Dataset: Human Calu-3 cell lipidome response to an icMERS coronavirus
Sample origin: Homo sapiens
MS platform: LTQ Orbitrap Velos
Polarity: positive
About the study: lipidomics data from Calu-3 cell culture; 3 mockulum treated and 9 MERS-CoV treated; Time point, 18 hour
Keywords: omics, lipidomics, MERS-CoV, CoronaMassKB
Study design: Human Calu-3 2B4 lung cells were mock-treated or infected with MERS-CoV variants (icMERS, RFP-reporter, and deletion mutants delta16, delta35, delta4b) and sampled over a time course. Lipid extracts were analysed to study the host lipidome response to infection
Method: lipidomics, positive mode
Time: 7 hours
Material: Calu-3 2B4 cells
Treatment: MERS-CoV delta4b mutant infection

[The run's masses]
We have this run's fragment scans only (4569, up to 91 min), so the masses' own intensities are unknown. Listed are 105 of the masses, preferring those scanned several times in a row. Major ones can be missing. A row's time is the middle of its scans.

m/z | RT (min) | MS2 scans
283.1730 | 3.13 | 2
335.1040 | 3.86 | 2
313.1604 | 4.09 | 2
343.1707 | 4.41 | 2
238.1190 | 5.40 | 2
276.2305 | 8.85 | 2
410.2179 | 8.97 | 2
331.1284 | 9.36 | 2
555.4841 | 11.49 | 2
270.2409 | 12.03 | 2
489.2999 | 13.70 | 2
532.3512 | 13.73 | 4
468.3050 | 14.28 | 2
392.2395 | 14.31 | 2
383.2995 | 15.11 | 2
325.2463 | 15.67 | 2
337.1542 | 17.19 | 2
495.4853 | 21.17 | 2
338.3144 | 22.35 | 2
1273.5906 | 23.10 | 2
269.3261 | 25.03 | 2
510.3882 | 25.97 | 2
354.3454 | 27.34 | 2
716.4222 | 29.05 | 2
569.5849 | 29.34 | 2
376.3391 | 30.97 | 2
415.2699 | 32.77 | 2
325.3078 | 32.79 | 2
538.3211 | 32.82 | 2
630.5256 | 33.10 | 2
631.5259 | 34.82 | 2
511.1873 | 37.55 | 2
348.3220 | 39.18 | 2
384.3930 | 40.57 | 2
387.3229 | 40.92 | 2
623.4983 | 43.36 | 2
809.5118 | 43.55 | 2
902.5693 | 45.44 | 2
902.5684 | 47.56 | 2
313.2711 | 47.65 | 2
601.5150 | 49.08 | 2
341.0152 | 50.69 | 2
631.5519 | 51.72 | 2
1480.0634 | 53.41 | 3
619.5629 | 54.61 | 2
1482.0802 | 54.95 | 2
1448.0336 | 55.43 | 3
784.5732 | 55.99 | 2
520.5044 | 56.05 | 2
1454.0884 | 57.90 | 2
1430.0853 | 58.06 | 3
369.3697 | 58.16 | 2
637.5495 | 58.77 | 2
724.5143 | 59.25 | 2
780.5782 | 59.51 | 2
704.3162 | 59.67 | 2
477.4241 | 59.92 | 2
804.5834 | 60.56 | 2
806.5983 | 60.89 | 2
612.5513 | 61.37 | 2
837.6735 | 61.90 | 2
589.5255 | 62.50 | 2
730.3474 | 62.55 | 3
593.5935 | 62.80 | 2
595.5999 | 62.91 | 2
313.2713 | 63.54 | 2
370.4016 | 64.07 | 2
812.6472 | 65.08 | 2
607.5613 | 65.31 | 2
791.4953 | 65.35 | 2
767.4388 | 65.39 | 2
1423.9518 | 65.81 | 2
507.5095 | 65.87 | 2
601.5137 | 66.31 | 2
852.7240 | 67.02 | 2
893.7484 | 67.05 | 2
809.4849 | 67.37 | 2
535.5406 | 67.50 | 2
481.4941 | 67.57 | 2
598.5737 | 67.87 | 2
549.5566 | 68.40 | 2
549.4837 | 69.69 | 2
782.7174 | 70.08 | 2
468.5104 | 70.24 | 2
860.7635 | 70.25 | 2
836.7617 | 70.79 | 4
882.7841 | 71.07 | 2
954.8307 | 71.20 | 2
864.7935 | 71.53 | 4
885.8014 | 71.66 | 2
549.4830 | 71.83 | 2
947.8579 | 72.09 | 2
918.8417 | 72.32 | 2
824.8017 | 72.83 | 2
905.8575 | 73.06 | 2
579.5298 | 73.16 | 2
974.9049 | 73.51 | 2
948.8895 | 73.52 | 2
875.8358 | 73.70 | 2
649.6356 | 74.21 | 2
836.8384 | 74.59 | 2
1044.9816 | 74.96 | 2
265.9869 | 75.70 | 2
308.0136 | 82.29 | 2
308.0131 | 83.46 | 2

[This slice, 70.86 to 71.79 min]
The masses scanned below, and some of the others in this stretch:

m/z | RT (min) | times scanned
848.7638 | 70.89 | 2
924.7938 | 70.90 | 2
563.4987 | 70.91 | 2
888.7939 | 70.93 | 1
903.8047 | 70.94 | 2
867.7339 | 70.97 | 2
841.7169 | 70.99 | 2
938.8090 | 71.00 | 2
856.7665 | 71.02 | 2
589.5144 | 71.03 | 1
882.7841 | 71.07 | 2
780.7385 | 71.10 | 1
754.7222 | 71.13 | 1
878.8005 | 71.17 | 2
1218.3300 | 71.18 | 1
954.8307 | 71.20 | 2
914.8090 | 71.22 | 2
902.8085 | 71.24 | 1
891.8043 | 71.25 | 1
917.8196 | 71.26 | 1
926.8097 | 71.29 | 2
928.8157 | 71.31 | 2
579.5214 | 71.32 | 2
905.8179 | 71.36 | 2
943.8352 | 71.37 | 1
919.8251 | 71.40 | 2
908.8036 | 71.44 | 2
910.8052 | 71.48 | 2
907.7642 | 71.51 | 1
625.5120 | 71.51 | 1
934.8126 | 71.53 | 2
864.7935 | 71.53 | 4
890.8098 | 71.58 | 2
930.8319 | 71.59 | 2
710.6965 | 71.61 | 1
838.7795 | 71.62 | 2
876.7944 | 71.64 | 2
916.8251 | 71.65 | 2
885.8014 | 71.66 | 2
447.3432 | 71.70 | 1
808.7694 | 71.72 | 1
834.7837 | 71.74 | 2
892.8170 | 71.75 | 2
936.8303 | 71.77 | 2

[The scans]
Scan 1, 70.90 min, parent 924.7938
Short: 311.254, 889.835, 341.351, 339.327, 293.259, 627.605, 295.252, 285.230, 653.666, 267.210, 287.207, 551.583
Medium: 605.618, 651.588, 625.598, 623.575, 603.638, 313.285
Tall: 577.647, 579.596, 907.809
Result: Tentative composition C59H106NO6+.

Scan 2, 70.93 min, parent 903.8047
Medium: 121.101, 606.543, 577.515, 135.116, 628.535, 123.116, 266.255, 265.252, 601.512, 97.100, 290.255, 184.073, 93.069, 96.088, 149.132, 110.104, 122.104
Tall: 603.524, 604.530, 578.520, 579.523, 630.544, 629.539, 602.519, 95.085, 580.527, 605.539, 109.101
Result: Ion formula C56H107N2O6+; adduct and structure open. Another ion of the same compound would help confirm this.
Fragment ions:
630.544 C40H72NO4+
606.543 C38H72NO4+
604.530 C38H70NO4+
601.512 C34H69N2O6+
580.527 C36H70NO4+
265.252 C18H33O+
149.132 C11H17+
135.116 C10H15+
123.116 C9H15+
121.101 C9H13+
109.101 C8H13+
97.100 C7H13+
95.085 C7H11+
93.069 C7H9+

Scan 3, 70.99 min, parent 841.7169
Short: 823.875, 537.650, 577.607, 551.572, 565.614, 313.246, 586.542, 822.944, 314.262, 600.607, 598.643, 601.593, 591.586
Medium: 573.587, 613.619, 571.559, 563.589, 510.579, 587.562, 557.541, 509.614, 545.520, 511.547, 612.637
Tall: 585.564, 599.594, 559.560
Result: Ion formula C52H98NaO6+; adduct and structure open. A better scan would help confirm this.

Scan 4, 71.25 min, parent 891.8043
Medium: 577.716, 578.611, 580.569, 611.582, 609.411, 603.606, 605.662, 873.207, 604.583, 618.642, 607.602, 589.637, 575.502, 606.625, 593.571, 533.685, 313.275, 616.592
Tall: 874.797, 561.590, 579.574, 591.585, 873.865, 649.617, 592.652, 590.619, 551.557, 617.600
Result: Tentative composition C55H107N2O6+. Another ion of the same compound would help confirm this.

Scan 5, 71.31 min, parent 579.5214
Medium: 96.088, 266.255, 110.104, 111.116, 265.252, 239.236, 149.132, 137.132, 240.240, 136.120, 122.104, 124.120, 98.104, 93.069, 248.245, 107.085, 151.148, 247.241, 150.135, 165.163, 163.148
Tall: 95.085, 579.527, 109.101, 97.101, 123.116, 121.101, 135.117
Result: Ranked ion formulas (unconfirmed): C39H67N2O+ 0.15. Small ions: 165.163 C12H21+, 163.148 C12H19+, 151.148 C11H19+, 149.132 C11H17+, 137.132 C10H17+, 135.117 C10H15+, 123.116 C9H15+, 121.101 C9H13+, 111.116 C8H15+, 109.101 C8H13+, 107.085 C8H11+, 97.101 C7H13+, 95.085 C7H11+, 93.069 C7H9+.

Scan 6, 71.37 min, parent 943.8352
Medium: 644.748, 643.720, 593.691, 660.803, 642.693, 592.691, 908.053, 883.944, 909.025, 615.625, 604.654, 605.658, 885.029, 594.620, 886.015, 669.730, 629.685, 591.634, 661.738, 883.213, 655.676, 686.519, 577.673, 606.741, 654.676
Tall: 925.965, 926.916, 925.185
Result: Tentative composition C59H111N2O6+. Another ion of the same compound would help confirm this.

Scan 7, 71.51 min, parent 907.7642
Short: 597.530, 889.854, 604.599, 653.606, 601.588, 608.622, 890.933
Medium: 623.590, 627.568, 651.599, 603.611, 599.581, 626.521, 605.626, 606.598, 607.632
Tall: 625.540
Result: Ion C57H104NaO6+, likely [M+Na]+ of C57H104O6; structure open. Likely class: Glycerolipids. A better scan would help confirm this.
Fragment ions:
625.540 C38H73O6+

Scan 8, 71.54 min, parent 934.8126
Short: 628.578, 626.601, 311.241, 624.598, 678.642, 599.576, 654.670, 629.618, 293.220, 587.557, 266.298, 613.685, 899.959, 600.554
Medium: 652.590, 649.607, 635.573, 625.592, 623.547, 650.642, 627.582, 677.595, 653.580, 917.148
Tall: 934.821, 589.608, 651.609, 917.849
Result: Tentative composition C61H108NO5+. A better scan would help confirm this.

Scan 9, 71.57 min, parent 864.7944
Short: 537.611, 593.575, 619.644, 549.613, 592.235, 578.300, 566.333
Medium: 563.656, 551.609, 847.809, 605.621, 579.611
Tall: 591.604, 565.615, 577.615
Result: Tentative composition C54H106NO6+.
Fragment ions:
605.621 C41H81O2+
591.604 C40H79O2+
551.609 C38H79O+

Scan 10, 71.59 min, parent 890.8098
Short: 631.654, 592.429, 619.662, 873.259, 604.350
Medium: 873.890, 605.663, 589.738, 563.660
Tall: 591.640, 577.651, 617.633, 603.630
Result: Tentative composition C56H108NO6+. A better scan would help confirm this.
Fragment ions:
591.640 C41H83O+

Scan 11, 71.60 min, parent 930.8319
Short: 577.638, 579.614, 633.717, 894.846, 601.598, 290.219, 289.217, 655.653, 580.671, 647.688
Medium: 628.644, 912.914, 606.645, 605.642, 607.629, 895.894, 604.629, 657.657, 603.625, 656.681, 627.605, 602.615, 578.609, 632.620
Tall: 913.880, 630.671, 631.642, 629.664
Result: Tentative composition C59H110NO6+. The selected precursor is its M+2 isotope peak.

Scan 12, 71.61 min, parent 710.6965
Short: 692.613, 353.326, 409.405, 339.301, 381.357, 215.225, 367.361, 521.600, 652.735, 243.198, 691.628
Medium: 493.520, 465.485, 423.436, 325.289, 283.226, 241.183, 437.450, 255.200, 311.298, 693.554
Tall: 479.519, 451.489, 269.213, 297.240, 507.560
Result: Tentative composition C45H92NO4+.

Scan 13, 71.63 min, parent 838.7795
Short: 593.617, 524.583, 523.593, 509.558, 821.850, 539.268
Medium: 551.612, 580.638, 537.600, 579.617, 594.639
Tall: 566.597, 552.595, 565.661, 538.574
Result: Tentative composition C52H104NO6+.

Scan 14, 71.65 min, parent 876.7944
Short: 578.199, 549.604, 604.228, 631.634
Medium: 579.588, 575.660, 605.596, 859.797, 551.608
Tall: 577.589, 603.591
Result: Tentative composition C55H106NO6+.
Fragment ions:
577.589 C39H77O2+

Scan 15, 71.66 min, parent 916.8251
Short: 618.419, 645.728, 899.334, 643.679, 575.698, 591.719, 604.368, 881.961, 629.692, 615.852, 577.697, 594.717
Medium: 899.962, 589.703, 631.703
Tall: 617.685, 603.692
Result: Tentative composition C58H110NO6+. A better scan would help confirm this.

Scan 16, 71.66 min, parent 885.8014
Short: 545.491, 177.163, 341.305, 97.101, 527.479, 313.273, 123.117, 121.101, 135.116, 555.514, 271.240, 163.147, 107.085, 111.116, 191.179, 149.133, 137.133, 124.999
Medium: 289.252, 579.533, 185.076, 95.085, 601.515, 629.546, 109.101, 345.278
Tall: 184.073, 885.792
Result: Small ions: 109.101 C8H13+, 95.085 C7H11+.

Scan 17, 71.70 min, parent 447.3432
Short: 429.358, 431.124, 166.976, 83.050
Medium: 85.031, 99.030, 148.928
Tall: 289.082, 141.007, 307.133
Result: Tentative composition C28H47O4+. Much of the strong signal is not assigned to this ion.

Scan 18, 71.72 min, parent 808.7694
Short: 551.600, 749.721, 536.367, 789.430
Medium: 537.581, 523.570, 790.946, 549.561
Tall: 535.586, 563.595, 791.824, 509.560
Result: Tentative composition C51H102NO5+. A better scan would help confirm this.

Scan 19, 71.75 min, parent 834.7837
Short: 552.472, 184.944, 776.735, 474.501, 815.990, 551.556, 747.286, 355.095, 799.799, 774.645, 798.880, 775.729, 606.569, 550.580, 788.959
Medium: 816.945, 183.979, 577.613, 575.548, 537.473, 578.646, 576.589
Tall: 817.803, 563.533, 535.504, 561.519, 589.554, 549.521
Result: Ion formula C53H104NO5+; adduct and structure open.

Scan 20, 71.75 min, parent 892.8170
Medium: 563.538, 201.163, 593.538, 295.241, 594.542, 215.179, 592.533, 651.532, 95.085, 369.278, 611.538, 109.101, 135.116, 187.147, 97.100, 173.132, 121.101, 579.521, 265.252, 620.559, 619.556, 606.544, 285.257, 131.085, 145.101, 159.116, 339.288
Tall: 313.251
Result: Tentative composition C56H108NO6+.

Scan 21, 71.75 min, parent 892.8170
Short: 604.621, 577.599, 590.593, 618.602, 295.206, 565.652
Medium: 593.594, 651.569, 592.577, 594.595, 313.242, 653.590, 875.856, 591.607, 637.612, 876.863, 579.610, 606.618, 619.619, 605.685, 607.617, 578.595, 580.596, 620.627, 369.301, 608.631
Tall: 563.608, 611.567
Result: Tentative composition C56H108NO6+. The selected precursor is its M+2 isotope peak.

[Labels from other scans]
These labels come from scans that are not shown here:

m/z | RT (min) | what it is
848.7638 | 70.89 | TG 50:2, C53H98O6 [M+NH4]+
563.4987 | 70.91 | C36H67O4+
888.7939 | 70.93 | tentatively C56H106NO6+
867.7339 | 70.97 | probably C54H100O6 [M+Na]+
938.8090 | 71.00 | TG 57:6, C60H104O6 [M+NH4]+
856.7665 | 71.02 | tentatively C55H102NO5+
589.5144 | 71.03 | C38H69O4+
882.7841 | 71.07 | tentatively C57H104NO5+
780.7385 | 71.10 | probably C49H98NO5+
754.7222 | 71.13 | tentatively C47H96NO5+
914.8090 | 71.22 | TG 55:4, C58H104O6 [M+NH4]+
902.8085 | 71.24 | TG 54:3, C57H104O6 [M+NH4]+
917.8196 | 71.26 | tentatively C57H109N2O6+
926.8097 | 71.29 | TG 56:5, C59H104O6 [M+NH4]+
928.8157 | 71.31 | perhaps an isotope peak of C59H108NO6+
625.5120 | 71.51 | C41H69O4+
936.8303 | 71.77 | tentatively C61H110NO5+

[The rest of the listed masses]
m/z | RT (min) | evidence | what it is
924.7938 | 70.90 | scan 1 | tentatively C59H106NO6+
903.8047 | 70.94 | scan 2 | probably C56H107N2O6+
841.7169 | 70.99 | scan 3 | probably C52H98NaO6+
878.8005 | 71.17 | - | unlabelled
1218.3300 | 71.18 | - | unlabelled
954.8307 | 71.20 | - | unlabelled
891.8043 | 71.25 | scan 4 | tentatively C55H107N2O6+
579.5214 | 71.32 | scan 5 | unlabelled
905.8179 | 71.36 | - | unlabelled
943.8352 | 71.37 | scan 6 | tentatively C59H111N2O6+
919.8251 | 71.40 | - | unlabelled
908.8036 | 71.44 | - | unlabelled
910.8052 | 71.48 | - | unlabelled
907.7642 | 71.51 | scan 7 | probably C57H104O6 [M+Na]+
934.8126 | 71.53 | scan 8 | tentatively C61H108NO5+
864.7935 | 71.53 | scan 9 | tentatively C54H106NO6+
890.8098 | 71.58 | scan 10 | tentatively C56H108NO6+
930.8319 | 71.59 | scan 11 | perhaps an isotope peak of C59H110NO6+
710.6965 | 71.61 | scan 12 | tentatively C45H92NO4+
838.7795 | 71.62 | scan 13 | tentatively C52H104NO6+
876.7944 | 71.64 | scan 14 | tentatively C55H106NO6+
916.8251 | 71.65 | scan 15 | tentatively C58H110NO6+
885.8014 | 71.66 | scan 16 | unlabelled
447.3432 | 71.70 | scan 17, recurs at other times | tentatively C28H47O4+ (the spectrum may be mixed) (perhaps background, or a peak's tail)
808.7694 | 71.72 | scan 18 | tentatively C51H102NO5+
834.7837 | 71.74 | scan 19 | probably C53H104NO5+
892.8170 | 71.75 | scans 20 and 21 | perhaps an isotope peak of C56H108NO6+